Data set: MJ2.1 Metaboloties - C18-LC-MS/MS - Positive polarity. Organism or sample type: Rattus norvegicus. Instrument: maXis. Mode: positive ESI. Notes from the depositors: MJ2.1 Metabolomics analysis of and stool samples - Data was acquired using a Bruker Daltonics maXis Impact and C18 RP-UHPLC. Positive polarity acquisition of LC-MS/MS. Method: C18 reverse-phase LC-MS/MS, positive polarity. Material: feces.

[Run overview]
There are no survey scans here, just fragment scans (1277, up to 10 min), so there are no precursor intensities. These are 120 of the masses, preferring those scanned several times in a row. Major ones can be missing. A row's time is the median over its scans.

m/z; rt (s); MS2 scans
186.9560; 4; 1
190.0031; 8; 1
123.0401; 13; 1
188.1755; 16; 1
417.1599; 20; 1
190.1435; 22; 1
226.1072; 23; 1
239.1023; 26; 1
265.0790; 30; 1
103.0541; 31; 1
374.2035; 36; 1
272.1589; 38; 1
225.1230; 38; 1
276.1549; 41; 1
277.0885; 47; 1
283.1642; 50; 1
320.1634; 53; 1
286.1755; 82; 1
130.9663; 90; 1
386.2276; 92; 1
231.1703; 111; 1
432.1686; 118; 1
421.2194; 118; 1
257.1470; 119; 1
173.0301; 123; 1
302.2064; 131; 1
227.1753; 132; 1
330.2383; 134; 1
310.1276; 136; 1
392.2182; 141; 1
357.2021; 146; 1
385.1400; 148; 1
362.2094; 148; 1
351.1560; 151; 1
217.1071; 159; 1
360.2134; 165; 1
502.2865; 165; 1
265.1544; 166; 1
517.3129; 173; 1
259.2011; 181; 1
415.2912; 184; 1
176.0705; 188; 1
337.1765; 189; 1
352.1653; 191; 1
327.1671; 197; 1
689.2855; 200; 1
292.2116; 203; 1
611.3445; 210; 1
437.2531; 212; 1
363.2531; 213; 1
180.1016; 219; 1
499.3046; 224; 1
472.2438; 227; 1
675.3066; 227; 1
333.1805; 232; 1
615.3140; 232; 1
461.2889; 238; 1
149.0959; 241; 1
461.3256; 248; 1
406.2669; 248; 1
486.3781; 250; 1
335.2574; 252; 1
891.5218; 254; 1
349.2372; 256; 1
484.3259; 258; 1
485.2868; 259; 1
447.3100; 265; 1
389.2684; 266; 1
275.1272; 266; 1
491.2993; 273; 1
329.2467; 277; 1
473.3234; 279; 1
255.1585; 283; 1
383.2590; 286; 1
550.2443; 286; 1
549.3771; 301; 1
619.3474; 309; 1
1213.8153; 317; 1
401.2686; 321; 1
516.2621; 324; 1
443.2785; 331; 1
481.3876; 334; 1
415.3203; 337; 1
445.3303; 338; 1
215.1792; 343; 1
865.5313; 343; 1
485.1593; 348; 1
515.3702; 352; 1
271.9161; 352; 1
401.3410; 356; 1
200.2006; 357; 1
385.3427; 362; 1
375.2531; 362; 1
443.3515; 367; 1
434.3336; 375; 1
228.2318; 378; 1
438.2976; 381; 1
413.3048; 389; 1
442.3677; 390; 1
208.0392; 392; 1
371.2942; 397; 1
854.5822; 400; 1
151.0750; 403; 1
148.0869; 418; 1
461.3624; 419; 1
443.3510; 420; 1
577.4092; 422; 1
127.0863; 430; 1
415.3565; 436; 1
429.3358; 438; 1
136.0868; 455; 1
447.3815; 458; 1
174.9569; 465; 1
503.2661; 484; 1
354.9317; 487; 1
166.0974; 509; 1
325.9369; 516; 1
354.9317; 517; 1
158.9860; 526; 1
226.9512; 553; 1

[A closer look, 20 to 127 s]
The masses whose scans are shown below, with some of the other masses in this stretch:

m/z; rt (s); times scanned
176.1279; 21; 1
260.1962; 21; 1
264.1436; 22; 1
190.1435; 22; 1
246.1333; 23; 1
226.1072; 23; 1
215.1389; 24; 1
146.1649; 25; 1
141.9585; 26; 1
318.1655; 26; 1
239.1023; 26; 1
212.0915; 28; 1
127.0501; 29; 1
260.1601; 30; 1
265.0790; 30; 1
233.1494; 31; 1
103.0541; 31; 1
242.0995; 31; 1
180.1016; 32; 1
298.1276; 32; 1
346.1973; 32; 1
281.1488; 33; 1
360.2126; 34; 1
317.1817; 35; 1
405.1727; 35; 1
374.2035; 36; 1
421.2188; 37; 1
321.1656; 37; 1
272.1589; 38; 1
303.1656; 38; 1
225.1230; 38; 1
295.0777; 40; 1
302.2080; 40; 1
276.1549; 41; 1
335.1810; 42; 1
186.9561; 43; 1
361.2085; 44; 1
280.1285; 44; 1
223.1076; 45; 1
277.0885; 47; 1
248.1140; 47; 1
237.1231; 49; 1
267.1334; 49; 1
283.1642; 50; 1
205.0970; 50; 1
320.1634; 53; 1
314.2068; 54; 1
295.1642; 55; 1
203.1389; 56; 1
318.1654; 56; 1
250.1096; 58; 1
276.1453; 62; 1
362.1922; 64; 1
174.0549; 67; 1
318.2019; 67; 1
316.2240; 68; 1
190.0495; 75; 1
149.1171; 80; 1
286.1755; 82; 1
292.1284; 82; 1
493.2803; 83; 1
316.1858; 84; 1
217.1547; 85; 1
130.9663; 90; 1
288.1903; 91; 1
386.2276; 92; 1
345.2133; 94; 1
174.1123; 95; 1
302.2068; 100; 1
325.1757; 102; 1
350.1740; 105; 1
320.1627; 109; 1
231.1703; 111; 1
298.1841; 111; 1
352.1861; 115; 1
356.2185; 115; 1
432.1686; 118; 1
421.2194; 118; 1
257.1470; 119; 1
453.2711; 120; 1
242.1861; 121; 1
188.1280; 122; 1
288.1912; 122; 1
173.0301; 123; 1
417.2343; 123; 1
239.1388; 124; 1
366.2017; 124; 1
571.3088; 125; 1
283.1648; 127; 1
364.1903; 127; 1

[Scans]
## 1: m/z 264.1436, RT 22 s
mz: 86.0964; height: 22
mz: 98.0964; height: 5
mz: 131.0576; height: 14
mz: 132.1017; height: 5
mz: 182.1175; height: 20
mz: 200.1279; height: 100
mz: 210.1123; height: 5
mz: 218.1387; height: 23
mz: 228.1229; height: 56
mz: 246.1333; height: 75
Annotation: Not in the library, but it fragments like a known compound (CC(C)CC(NC(C=O)C(O)C(O)C(O)CO)C(=O)O) offset by -30.0106 = -CH2O. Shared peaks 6, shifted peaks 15. Likely C11H21NO6, observed as [M+H]+. The link is tentative.
Annotated peaks: 86.0964 = C5H12N+; 98.0964 = C6H12N+; 132.1017 = C6H14NO2+; 182.1175 = C10H16NO2+; 200.1279 = C10H18NO3+ loss of CH2O2 + H2O; 210.1123 = C11H16NO3+ loss of 3 H2O; 218.1387 = C10H20NO4+ loss of CH2O2; 228.1229 = C11H18NO4+ loss of 2 H2O; 246.1333 = C11H20NO5+ loss of H2O

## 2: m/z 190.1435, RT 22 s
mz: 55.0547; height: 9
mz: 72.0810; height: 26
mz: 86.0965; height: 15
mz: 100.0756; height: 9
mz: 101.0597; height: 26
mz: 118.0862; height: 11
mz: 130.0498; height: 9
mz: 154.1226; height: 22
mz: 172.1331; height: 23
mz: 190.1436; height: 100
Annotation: Likely formula C9H19NO3 ([M+H]+, ion C9H20NO3+).
Candidates for C9H19NO3 [M+H]+, with the chance of each: CC(O)C(C)NCCCCC(=O)O (in silico): 0.08; 5-(4-hydroxybutylamino)pentanoic acid, O=C(O)CCCCNCCCCO: 0.07; something else: 0.85
Annotated peaks: 55.0547 = C4H7+; 72.0810 = C4H10N+; 86.0965 = C5H12N+; 100.0756 = C5H10NO+ loss of C4H10O2; 101.0597 = C5H9O2+ loss of C4H11NO; 118.0862 = C5H12NO2+ loss of C4H8O; 154.1226 = C9H16NO+ loss of 2 H2O; 172.1331 = C9H18NO2+ loss of H2O; 190.1436 = C9H20NO3+ (precursor)

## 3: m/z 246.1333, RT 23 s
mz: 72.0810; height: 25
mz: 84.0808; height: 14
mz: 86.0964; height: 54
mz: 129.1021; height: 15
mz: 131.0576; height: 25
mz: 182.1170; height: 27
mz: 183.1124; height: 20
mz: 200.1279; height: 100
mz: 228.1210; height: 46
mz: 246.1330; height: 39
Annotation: Appears at about the same time as scan 1, and the two masses fit one molecule, C11H21NO6, as [M+H]+ there and [M+H-H2O]+ here. So this ion is probably C11H20NO5+.
Annotated peaks: 72.0810 = C4H10N+; 84.0808 = C5H10N+; 86.0964 = C5H12N+; 182.1170 = C10H16NO2+ loss of CH2O2 + H2O; 200.1279 = C10H18NO3+ loss of CH2O2; 246.1330 = C11H20NO5+ (precursor)

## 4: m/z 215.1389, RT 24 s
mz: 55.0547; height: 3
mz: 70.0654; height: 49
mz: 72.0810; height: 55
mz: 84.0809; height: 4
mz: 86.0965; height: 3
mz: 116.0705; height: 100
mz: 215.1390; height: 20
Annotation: [M+H]+ of Valylproline (C10H18N2O3); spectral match. C1CC(C(=O)O)N(C(=O)C(N)C(C)C)C1.
Annotated peaks: 55.0547 = C4H7+; 70.0654 = C4H8N+ pyrrolinium (proline/pyrrolidine immonium); 72.0810 = C4H10N+ valine immonium; 84.0809 = C5H10N+; 86.0965 = C5H12N+; 116.0705 = C5H10NO2+ loss of C5H9NO; 215.1390 = C10H19N2O3+ (precursor)

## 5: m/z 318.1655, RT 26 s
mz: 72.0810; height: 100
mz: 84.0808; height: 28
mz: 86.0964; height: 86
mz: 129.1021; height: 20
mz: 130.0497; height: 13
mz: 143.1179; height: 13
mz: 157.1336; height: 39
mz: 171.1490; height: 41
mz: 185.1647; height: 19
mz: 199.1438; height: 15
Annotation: Likely formula C13H23N3O6 ([M+H]+, ion C13H24N3O6+).
Candidates for C13H23N3O6 [M+H]+, with the chance of each: Ala-Val-Glu, CC(N)C(=O)NC(C(=O)NC(CCC(=O)O)C(=O)O)C(C)C: 0.09; Val-Ala-Glu, CC(NC(=O)C(N)C(C)C)C(=O)NC(CCC(=O)O)C(=O)O: 0.07; Gly-Ile-Glu, CCC(C)C(NC(=O)CN)C(=O)NC(CCC(=O)O)C(=O)O: 0.03; something else: 0.81
Annotated peaks: 72.0810 = C4H10N+; 84.0808 = C5H10N+; 86.0964 = C5H12N+; 129.1021 = C6H13N2O+; 130.0497 = C5H8NO3+; 143.1179 = C7H15N2O+; 157.1336 = C8H17N2O+; 171.1490 = C9H19N2O+; 185.1647 = C10H21N2O+; 199.1438 = C10H19N2O2+

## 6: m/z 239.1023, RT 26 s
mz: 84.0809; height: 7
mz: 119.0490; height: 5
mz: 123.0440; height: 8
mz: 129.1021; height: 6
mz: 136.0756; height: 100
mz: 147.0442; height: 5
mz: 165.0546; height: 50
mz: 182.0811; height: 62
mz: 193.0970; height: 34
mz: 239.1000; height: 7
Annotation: Putatively Gly-Tyr (C11H14N2O4, [M+H]+): NCC(=O)NC(Cc1ccc(O)cc1)C(=O)O. Belongs to Organic acids and derivatives > Carboxylic acids and derivatives.
Annotated peaks: 84.0809 = C5H10N+; 119.0490 = C8H7O+; 123.0440 = C7H7O2+; 136.0756 = C8H10NO+ tyrosine immonium; 147.0442 = C9H7O2+ loss of C2H8N2O2; 165.0546 = C9H9O3+ loss of C2H6N2O; 182.0811 = C9H12NO3+ loss of C2H3NO; 193.0970 = C10H13N2O2+ loss of CH2O2; 239.1000 = C11H15N2O4+ (precursor)

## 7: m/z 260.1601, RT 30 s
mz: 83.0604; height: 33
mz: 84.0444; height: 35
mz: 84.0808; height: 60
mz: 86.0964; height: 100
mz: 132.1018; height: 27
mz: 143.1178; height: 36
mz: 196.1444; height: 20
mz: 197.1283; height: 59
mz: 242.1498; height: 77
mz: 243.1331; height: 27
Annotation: Likely formula C11H21N3O4 ([M+H]+, ion C11H22N3O4+). Class: Carboxylic acids and derivatives.
Candidates for C11H21N3O4 [M+H]+, with the chance of each: Gln-Ile, CCC(C)C(NC(=O)C(N)CCC(N)=O)C(=O)O: 0.10; Gln-Leu, CC(C)CC(NC(=O)C(N)CCC(N)=O)C(=O)O: 0.06; something else: 0.84
Annotated peaks: 83.0604 = C4H7N2+; 84.0444 = C4H6NO+; 84.0808 = C5H10N+; 86.0964 = C5H12N+; 132.1018 = C6H14NO2+; 143.1178 = C7H15N2O+; 196.1444 = C10H18N3O+ loss of CH2O2 + H2O; 197.1283 = C10H17N2O2+ loss of CH5NO2; 242.1498 = C11H20N3O3+ loss of H2O; 243.1331 = C11H19N2O4+ loss of NH3

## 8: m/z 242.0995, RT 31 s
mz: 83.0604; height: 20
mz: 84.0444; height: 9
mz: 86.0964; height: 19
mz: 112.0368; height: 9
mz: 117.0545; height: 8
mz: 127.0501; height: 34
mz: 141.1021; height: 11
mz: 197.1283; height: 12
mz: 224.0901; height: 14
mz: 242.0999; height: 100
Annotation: The ion is C9H17NNaO5+.

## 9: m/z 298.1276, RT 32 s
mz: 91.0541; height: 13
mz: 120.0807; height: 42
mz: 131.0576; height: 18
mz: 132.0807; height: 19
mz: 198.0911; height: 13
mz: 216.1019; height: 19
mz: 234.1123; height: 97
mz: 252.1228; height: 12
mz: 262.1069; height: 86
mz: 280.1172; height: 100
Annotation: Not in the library, but it fragments like a known compound (O=CC(NC(Cc1ccccc1)C(=O)O)C(O)C(O)C(O)CO) offset by -30.0106 = -CH2O. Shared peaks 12, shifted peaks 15. That gives C14H19NO6 ([M+H]+). The formula is firmer than the structure.
Annotated peaks: 91.0541 = C7H7+; 120.0807 = C8H10N+; 132.0807 = C9H10N+; 198.0911 = C13H12NO+; 216.1019 = C13H14NO2+; 234.1123 = C13H16NO3+ loss of CH2O2 + H2O; 252.1228 = C13H18NO4+ loss of CH2O2; 262.1069 = C14H16NO4+ loss of 2 H2O; 280.1172 = C14H18NO5+ loss of H2O

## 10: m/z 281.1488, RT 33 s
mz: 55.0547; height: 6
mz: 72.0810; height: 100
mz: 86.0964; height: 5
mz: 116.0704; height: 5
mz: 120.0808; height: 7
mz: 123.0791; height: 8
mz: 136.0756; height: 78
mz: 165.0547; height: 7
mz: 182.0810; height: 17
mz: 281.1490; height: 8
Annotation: [M+H]+ of C14H20N2O4. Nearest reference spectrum Val-Tyr, CC(C)C(N)C(=O)NC(Cc1ccc(O)cc1)C(=O)O; the fit is partial, so an isomer is as likely. Alternative with the same formula: Tyrosyl-Valine (CC(C)C(NC(=O)C(N)Cc1ccc(O)cc1)C(=O)O).
Annotated peaks: 55.0547 = C4H7+; 72.0810 = C4H10N+; 136.0756 = C8H10NO+; 165.0547 = C9H9O3+; 182.0810 = C9H12NO3+ loss of C5H9NO; 281.1490 = C14H21N2O4+ (precursor)

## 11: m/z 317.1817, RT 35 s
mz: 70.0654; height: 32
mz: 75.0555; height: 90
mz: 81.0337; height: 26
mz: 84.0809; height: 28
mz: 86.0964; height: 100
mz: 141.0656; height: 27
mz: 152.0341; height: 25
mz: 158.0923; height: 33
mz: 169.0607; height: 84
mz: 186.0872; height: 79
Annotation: Likely formula C13H24N4O5 ([M+H]+, ion C13H25N4O5+). Class: Carboxylic acids and derivatives.
Annotated peaks: 70.0654 = C4H8N+; 75.0555 = C2H7N2O+; 81.0337 = C5H5O+; 84.0809 = C5H10N+; 86.0964 = C5H12N+; 141.0656 = C6H9N2O2+; 152.0341 = C7H6NO3+; 158.0923 = C6H12N3O2+; 169.0607 = C7H9N2O3+; 186.0872 = C7H12N3O3+

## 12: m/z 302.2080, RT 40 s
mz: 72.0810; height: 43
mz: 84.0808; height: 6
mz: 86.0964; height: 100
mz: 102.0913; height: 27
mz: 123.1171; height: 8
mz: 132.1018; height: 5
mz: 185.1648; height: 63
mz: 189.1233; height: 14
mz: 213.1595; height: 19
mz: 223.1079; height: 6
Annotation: Ion formula probably C14H28N3O4+.
Candidates for C14H27N3O4 [M+H]+, with the chance of each: Leu-Val-Ala, CC(C)CC(N)C(=O)NC(C(=O)NC(C)C(=O)O)C(C)C: 0.09; Leu-Ala-Val, CC(C)CC(N)C(=O)NC(C)C(=O)NC(C(=O)O)C(C)C: 0.08; Ile-Val-Ala, CCC(C)C(N)C(=O)NC(C(=O)NC(C)C(=O)O)C(C)C: 0.06; Val-Leu-Ala, CC(C)CC(NC(=O)C(N)C(C)C)C(=O)NC(C)C(=O)O: 0.06; Val-Ile-Ala, CCC(C)C(NC(=O)C(N)C(C)C)C(=O)NC(C)C(=O)O: 0.06; something else: 0.65
Annotated peaks: 72.0810 = C4H10N+; 84.0808 = C5H10N+; 86.0964 = C5H12N+; 102.0913 = C5H12NO+; 123.1171 = C9H15+; 132.1018 = C6H14NO2+; 185.1648 = C10H21N2O+; 189.1233 = C8H17N2O3+; 213.1595 = C11H21N2O2+ loss of C3H7NO2

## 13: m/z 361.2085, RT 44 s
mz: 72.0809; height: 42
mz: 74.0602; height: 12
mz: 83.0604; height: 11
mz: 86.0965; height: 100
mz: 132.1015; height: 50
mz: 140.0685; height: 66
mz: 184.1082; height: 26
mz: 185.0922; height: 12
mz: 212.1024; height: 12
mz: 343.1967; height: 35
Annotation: Tentatively Gln-Thr-Leu, CC(C)CC(NC(=O)C(NC(=O)C(N)CCC(N)=O)C(C)O)C(=O)O or a related isomer (C15H28N4O6, [M+H]+).
Candidates for C15H28N4O6 [M+H]+, with the chance of each: Gln-Thr-Leu, CC(C)CC(NC(=O)C(NC(=O)C(N)CCC(N)=O)C(C)O)C(=O)O: 0.30; Gln-Thr-Ile, CCC(C)C(NC(=O)C(NC(=O)C(N)CCC(N)=O)C(C)O)C(=O)O: 0.11; something else: 0.59
Annotated peaks: 72.0809 = C4H10N+; 74.0602 = C3H8NO+; 83.0604 = C4H7N2+; 86.0965 = C5H12N+; 132.1015 = C6H14NO2+; 140.0685 = C5H8N4O+•; 184.1082 = C8H14N3O2+; 185.0922 = C8H13N2O3+; 212.1024 = C9H14N3O3+; 343.1967 = C15H27N4O5+ loss of H2O

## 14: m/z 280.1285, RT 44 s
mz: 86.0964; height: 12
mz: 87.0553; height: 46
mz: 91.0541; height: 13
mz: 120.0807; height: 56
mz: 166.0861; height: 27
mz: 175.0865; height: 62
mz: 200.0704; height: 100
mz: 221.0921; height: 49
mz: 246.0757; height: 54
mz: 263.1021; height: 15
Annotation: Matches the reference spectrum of asparaginyl-phenylalanine. Formula C13H17N3O4, ion [M+H]+, structure NC(=O)CC(N)C(=O)NC(Cc1ccccc1)C(=O)O. Class: Carboxylic acids and derivatives.
Annotated peaks: 86.0964 = C5H12N+; 87.0553 = C3H7N2O+; 91.0541 = C7H7+ benzyl/tropylium; 120.0807 = C8H10N+ phenylalanine immonium; 166.0861 = C9H12NO2+; 175.0865 = C10H11N2O+; 200.0704 = C12H10NO2+; 221.0921 = C11H13N2O3+ loss of C2H5NO; 263.1021 = C13H15N2O4+ loss of NH3

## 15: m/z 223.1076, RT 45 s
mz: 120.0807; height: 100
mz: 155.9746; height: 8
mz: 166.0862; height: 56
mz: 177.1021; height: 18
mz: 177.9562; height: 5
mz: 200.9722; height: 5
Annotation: [M+H]+, C11H14N2O3, NCC(=O)NC(Cc1ccccc1)C(=O)O, Glycyl-L-phenylalanine [level 2] Isomers are not excluded.
Annotated peaks: 120.0807 = C8H10N+ phenylalanine immonium; 166.0862 = C9H12NO2+ loss of C2H3NO; 177.1021 = C10H13N2O+ loss of CH2O2

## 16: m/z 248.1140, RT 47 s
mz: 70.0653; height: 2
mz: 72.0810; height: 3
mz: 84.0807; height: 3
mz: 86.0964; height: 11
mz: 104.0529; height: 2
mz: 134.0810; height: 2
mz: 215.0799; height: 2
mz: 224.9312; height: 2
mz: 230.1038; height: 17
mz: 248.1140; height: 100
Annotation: Neutral losses: H2O to 230.1038, C6H8O6 to 72.0810. Low-mass fragments fit 134.0810 C5H12NO3+, 86.0964 C5H12N+, 84.0807 C5H10N+, 72.0810 C4H10N+, 70.0653 C4H8N+. Possible markers: 86.0964 (leucine or isoleucine immonium), 84.0807 (lysine or pipecolate immonium). Candidate ion formulas, none certain: C11H22NOS2+, score 0.12. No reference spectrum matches.

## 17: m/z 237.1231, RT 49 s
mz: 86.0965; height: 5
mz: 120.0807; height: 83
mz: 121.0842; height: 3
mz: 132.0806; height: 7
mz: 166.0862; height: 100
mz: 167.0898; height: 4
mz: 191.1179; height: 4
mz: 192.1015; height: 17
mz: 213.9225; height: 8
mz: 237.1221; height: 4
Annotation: Likely formula C12H16N2O3 ([M+H]+, ion C12H17N2O3+).
Annotated peaks: 86.0965 = C5H12N+; 120.0807 = C8H10N+; 132.0806 = C9H10N+; 166.0862 = C9H12NO2+ loss of C3H5NO; 191.1179 = C11H15N2O+ loss of CH2O2; 192.1015 = C11H14NO2+ loss of CH3NO; 237.1221 = C12H17N2O3+ (precursor)

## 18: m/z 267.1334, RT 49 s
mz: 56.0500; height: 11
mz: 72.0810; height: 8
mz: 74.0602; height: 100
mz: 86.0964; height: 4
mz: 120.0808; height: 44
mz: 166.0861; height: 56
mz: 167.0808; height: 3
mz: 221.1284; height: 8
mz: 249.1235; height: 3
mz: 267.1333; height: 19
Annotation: Putatively H-Thr-Phe-OH (C13H18N2O4, [M+H]+): CC(O)C(N)C(=O)NC(Cc1ccccc1)C(=O)O.
Annotated peaks: 56.0500 = C3H6N+; 72.0810 = C4H10N+; 74.0602 = C3H8NO+; 86.0964 = C5H12N+; 120.0808 = C8H10N+ phenylalanine immonium; 166.0861 = C9H12NO2+; 221.1284 = C12H17N2O2+ loss of CH2O2; 249.1235 = C13H17N2O3+ loss of H2O; 267.1333 = C13H19N2O4+ (precursor)

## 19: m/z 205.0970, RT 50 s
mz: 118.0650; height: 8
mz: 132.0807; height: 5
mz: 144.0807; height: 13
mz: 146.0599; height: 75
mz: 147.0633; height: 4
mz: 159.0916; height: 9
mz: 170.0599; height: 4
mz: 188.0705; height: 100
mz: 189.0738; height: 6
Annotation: Putatively Tryptophan (C11H12N2O2, [M+H]+): NC(Cc1c[nH]c2ccccc12)C(=O)O The spectrum does not separate it from O=C(O)CNCc1c[nH]c2ccccc12.
Annotated peaks: 118.0650 = C8H8N+ loss of C3H5NO2; 132.0807 = C9H10N+ loss of C2H3NO2; 144.0807 = C10H10N+ loss of CH3NO2; 146.0599 = C9H8NO+ loss of C2H5NO; 159.0916 = C10H11N2+ loss of CH2O2; 170.0599 = C11H8NO+ loss of H2O + NH3; 188.0705 = C11H10NO2+ loss of NH3

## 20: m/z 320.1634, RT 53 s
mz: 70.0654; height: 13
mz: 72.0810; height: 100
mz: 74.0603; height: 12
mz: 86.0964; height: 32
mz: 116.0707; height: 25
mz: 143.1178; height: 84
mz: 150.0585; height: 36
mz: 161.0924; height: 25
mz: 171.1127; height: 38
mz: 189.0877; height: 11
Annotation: Likely formula C13H25N3O4S ([M+H]+, ion C13H26N3O4S+).
Annotated peaks: 70.0654 = C4H8N+; 72.0810 = C4H10N+; 74.0603 = C3H8NO+; 86.0964 = C5H12N+; 116.0707 = C5H10NO2+; 143.1178 = C7H15N2O+; 150.0585 = C5H12NO2S+; 161.0924 = C6H13N2O3+; 171.1127 = C8H15N2O2+; 189.0877 = C7H13N2O4+

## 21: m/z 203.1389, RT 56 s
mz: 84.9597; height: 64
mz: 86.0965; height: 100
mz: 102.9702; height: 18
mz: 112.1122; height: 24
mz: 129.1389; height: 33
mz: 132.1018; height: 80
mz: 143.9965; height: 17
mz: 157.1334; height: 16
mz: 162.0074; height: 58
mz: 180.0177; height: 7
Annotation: Likely formula C9H18N2O3 ([M+H]+, ion C9H19N2O3+). Class: Carboxylic acids and derivatives.
Annotated peaks: 86.0965 = C5H12N+; 112.1122 = C7H14N+ loss of C2H5NO3; 129.1389 = C7H17N2+ loss of C2H2O3; 132.1018 = C6H14NO2+ loss of C3H5NO; 157.1334 = C8H17N2O+ loss of CH2O2

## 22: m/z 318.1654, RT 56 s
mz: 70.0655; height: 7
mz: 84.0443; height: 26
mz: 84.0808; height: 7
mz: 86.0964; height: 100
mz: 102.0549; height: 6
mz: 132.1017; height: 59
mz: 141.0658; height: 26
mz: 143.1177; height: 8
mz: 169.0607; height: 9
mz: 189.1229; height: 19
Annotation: Likely formula C13H23N3O6 ([M+H]+, ion C13H24N3O6+).
Candidates for C13H23N3O6 [M+H]+, with the chance of each: Glu-Gly-Leu, CC(C)CC(NC(=O)CNC(=O)C(N)CCC(=O)O)C(=O)O: 0.16; Glu-Gly-Ile, CCC(C)C(NC(=O)CNC(=O)C(N)CCC(=O)O)C(=O)O: 0.08; something else: 0.76
Annotated peaks: 70.0655 = C4H8N+; 84.0443 = C4H6NO+; 84.0808 = C5H10N+; 86.0964 = C5H12N+; 102.0549 = C4H8NO2+; 132.1017 = C6H14NO2+; 141.0658 = C6H9N2O2+; 143.1177 = C7H15N2O+; 169.0607 = C7H9N2O3+; 189.1229 = C8H17N2O3+

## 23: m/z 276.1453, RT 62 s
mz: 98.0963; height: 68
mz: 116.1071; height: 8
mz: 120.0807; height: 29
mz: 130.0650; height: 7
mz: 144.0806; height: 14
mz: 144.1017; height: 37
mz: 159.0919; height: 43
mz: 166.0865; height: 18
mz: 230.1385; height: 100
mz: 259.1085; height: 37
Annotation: Likely formula C12H21NO6 ([M+H]+, ion C12H22NO6+). Class: Carboxylic acids and derivatives.
Annotated peaks: 98.0963 = C6H12N+; 116.1071 = C6H14NO+; 120.0807 = C8H10N+; 130.0650 = C9H8N+; 144.0806 = C10H10N+; 144.1017 = C7H14NO2+; 166.0865 = C9H12NO2+; 230.1385 = C11H20NO4+ loss of CH2O2

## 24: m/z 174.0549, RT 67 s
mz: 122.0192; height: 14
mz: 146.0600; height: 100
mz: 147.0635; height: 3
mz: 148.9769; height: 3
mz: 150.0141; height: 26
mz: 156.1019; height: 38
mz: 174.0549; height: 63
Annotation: Likely formula C10H7NO2 ([M+H]+, ion C10H8NO2+).
Candidates for C10H7NO2 [M+H]+, with the chance of each: 2-quinolinecarboxylic acid, O=C(O)c1ccc2ccccc2n1: 0.38; something else: 0.62
Annotated peaks: 146.0600 = C9H8NO+ loss of CO; 174.0549 = C10H8NO2+ (precursor)

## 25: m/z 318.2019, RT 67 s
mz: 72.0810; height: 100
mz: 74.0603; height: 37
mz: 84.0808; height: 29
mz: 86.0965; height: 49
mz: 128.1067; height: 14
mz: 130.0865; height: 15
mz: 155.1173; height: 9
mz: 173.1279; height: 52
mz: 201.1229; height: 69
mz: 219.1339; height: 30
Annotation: Likely formula C14H27N3O5 ([M+H]+, ion C14H28N3O5+).
Candidates for C14H27N3O5 [M+H]+, with the chance of each: Val-Thr-Val, CC(C)C(N)C(=O)NC(C(=O)NC(C(=O)O)C(C)C)C(C)O: 0.49; something else: 0.51
Annotated peaks: 72.0810 = C4H10N+; 74.0603 = C3H8NO+; 84.0808 = C5H10N+; 86.0965 = C5H12N+; 128.1067 = C7H14NO+; 130.0865 = C6H12NO2+; 155.1173 = C8H15N2O+; 173.1279 = C8H17N2O2+; 201.1229 = C9H17N2O3+; 219.1339 = C9H19N2O4+ loss of C5H9NO

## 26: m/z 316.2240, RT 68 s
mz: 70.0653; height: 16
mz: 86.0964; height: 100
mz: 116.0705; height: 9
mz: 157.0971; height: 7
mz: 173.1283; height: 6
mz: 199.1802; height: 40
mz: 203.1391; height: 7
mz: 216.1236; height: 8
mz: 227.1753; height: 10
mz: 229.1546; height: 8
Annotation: Likely formula C15H29N3O4 ([M+H]+, ion C15H30N3O4+). Class: Polypeptides.
Candidates for C15H29N3O4 [M+H]+, with the chance of each: Ile-Ile-Ala, CCC(C)C(N)C(=O)NC(C(=O)NC(C)C(=O)O)C(C)CC: 0.08; Leu-Leu-Ala, CC(C)CC(N)C(=O)NC(CC(C)C)C(=O)NC(C)C(=O)O: 0.06; Ile-Leu-Ala, CCC(C)C(N)C(=O)NC(CC(C)C)C(=O)NC(C)C(=O)O: 0.06; Leu-Ile-Ala, CCC(C)C(NC(=O)C(N)CC(C)C)C(=O)NC(C)C(=O)O: 0.05; something else: 0.75
Annotated peaks: 70.0653 = C4H8N+; 86.0964 = C5H12N+; 116.0705 = C5H10NO2+; 157.0971 = C7H13N2O2+; 173.1283 = C8H17N2O2+; 199.1802 = C11H23N2O+; 203.1391 = C9H19N2O3+; 216.1236 = C10H18NO4+; 227.1753 = C12H23N2O2+ loss of C3H7NO2; 229.1546 = C11H21N2O3+ loss of C4H9NO

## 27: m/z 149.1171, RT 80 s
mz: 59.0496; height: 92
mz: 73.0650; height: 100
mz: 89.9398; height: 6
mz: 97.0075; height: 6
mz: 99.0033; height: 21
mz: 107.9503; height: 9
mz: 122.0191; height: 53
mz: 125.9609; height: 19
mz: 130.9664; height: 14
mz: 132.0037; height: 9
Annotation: Likely formula C7H16O3 ([M+H]+, ion C7H17O3+). Class: Organooxygen compounds.
Annotated peaks: 59.0496 = C3H7O+ loss of C4H10O2; 73.0650 = C4H9O+ loss of C3H8O2

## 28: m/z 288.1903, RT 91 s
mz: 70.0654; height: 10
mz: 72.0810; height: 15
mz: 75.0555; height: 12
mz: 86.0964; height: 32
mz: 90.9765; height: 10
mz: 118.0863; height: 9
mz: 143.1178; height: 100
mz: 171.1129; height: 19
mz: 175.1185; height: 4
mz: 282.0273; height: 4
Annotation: Likely formula C13H25N3O4 ([M+H]+, ion C13H26N3O4+).
Candidates for C13H25N3O4 [M+H]+, with the chance of each: Gly-Ile-Val, CCC(C)C(NC(=O)CN)C(=O)NC(C(=O)O)C(C)C: 0.23; Gly-Leu-Val, CC(C)CC(NC(=O)CN)C(=O)NC(C(=O)O)C(C)C: 0.07; something else: 0.70
Annotated peaks: 70.0654 = C4H8N+; 72.0810 = C4H10N+; 75.0555 = C2H7N2O+; 86.0964 = C5H12N+; 118.0863 = C5H12NO2+; 143.1178 = C7H15N2O+; 171.1129 = C8H15N2O2+

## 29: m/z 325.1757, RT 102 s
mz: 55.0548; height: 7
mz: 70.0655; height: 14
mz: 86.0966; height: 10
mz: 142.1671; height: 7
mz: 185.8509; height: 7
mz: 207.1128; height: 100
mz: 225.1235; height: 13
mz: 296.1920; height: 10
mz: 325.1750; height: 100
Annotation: Candidate ion formulas, none certain: C16H25N2O5+, score 0.66. If right, neutral C16H24N2O5, [M+H]+. Assuming C16H25N2O5+: fragments: 225.1235 C11H17N2O3+, 207.1128 C11H15N2O2+, 86.0966 C5H12N+, 70.0655 C4H8N+, 55.0548 C4H7+. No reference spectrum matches.

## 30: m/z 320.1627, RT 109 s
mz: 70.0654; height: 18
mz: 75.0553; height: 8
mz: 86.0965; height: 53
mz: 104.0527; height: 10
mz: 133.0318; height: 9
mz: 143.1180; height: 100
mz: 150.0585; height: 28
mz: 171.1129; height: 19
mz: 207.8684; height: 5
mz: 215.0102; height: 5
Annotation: Likely formula C13H25N3O4S ([M+H]+, ion C13H26N3O4S+).
Candidates for C13H25N3O4S [M+H]+, with the chance of each: Gly-Ile-Met, CCC(C)C(NC(=O)CN)C(=O)NC(CCSC)C(=O)O: 0.17; something else: 0.83
Annotated peaks: 70.0654 = C4H8N+; 75.0553 = C2H7N2O+; 86.0965 = C5H12N+; 104.0527 = C4H10NS+; 133.0318 = C5H9O2S+; 143.1180 = C7H15N2O+; 150.0585 = C5H12NO2S+; 171.1129 = C8H15N2O2+

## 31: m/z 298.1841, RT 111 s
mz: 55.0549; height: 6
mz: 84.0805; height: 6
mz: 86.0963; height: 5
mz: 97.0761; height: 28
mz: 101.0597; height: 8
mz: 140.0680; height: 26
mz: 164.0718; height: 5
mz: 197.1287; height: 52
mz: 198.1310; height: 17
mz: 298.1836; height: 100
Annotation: Ion formula probably C15H25N2O4+. The selected precursor is its M+1 isotope peak.

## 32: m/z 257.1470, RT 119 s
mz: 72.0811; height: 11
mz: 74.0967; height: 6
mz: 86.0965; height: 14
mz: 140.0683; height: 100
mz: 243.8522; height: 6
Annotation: Low-mass fragments fit 86.0965 C5H12N+, 74.0967 C4H12N+, 72.0811 C4H10N+. No formula scored well. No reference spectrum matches.

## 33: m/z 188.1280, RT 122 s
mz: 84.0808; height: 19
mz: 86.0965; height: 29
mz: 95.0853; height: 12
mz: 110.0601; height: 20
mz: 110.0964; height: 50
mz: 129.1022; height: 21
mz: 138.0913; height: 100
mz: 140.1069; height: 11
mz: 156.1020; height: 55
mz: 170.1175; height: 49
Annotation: Likely formula C9H17NO3 ([M+H]+, ion C9H18NO3+).
Annotated peaks: 84.0808 = C5H10N+; 86.0965 = C5H12N+; 95.0853 = C7H11+ loss of C2H7NO3; 110.0601 = C6H8NO+; 110.0964 = C7H12N+ loss of C2H6O3; 138.0913 = C8H12NO+; 140.1069 = C8H14NO+ loss of CH4O2; 156.1020 = C8H14NO2+ loss of CH4O; 170.1175 = C9H16NO2+ loss of H2O

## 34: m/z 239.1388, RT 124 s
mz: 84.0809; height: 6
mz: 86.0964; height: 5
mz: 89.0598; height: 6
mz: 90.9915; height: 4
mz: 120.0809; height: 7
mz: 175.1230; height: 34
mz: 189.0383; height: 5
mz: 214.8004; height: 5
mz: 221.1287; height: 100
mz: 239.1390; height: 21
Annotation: Likely formula C12H18N2O3 ([M+H]+, ion C12H19N2O3+).
Annotated peaks: 84.0809 = C5H10N+; 86.0964 = C5H12N+; 120.0809 = C8H10N+; 175.1230 = C11H15N2+ loss of CH2O2 + H2O; 221.1287 = C12H17N2O2+ loss of H2O; 239.1390 = C12H19N2O3+ (precursor)

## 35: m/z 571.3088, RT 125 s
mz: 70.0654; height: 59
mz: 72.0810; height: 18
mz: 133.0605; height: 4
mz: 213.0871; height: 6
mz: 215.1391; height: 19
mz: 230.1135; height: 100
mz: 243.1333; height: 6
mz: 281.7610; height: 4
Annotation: Low-mass fragments fit 72.0810 C4H10N+, 70.0654 C4H8N+. Possible markers: 70.0654 (proline immonium). No formula scored well. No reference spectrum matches.

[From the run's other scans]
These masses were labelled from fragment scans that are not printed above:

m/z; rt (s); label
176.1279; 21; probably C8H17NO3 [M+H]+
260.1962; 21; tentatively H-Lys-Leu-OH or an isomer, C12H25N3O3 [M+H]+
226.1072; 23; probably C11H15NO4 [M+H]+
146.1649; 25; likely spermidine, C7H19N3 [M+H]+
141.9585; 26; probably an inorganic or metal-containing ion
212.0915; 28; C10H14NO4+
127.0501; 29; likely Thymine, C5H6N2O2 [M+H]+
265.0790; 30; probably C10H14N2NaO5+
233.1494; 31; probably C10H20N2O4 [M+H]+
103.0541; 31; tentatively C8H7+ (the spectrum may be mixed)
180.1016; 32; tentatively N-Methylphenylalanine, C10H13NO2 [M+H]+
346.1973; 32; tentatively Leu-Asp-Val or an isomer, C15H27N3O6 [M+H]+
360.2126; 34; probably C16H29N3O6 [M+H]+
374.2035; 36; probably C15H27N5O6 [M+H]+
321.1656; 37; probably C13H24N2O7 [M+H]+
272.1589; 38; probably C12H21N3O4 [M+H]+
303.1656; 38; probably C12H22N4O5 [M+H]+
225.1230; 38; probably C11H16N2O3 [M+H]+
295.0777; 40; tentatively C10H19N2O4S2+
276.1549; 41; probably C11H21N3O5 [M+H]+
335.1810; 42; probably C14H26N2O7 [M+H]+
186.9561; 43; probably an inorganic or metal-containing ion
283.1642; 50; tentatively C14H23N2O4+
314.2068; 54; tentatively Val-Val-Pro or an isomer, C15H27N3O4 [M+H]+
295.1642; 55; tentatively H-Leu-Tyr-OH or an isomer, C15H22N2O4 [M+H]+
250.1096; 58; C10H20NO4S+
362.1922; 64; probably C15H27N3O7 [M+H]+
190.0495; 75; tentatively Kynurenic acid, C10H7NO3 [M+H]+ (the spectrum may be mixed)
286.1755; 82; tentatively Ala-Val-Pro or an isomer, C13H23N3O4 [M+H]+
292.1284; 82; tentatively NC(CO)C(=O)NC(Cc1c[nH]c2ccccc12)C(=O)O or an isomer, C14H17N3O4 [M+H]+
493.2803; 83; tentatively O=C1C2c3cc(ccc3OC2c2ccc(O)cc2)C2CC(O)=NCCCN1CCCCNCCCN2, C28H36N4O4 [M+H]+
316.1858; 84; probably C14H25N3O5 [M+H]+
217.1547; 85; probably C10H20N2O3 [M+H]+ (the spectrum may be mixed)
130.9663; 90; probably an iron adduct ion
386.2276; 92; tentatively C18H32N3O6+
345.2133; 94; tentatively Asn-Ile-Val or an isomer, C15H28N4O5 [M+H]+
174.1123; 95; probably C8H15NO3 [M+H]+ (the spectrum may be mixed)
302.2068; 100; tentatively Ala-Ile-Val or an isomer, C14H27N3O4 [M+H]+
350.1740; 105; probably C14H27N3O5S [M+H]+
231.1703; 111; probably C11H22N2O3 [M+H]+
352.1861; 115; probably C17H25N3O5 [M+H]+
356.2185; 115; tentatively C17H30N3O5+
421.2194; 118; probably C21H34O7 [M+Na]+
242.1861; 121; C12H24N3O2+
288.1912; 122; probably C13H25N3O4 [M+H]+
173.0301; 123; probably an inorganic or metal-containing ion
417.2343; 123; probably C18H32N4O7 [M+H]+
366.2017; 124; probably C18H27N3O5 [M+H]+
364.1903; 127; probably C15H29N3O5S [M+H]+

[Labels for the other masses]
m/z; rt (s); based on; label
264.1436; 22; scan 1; probably C11H21NO6 [M+H]+
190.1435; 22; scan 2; probably C9H19NO3 [M+H]+
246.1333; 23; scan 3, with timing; probably [M+H-H2O]+ of the molecule that gives 264.1436 (C11H21NO6)
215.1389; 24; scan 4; putatively Valylproline, C10H18N2O3 [M+H]+
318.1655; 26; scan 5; probably C13H23N3O6 [M+H]+
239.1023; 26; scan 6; putatively Gly-Tyr, C11H14N2O4 [M+H]+
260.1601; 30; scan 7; probably C11H21N3O4 [M+H]+
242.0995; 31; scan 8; probably C9H17NNaO5+
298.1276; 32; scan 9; probably C14H19NO6 [M+H]+
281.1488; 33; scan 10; tentatively Val-Tyr or an isomer, C14H20N2O4 [M+H]+
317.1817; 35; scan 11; probably C13H24N4O5 [M+H]+
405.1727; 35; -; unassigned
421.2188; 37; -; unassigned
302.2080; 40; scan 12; tentatively C14H28N3O4+
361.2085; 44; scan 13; tentatively Gln-Thr-Leu or an isomer, C15H28N4O6 [M+H]+
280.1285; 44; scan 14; putatively asparaginyl-phenylalanine, C13H17N3O4 [M+H]+
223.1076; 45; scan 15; putatively Glycyl-L-phenylalanine, C11H14N2O3 [M+H]+
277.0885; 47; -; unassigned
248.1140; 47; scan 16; unassigned
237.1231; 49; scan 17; probably C12H16N2O3 [M+H]+
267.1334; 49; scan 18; putatively H-Thr-Phe-OH, C13H18N2O4 [M+H]+
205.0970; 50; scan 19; putatively Tryptophan or an isomer, C11H12N2O2 [M+H]+
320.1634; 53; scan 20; probably C13H25N3O4S [M+H]+
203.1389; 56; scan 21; probably C9H18N2O3 [M+H]+
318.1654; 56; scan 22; probably C13H23N3O6 [M+H]+
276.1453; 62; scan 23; probably C12H21NO6 [M+H]+
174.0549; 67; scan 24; probably C10H7NO2 [M+H]+
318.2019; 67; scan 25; probably C14H27N3O5 [M+H]+
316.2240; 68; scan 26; probably C15H29N3O4 [M+H]+
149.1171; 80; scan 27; probably C7H16O3 [M+H]+
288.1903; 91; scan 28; probably C13H25N3O4 [M+H]+
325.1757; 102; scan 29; unassigned
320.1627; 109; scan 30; probably C13H25N3O4S [M+H]+
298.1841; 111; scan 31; perhaps an isotope peak of C15H25N2O4+
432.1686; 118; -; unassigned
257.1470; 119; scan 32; unassigned
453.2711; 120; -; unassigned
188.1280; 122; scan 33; probably C9H17NO3 [M+H]+
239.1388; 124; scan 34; probably C12H18N2O3 [M+H]+
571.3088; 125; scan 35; unassigned
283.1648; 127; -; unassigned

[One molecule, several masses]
- At 22 s, 2 masses probably come from one molecule, C11H21NO6: 264.1436 [M+H]+ and 246.1333 [M+H-H2O]+.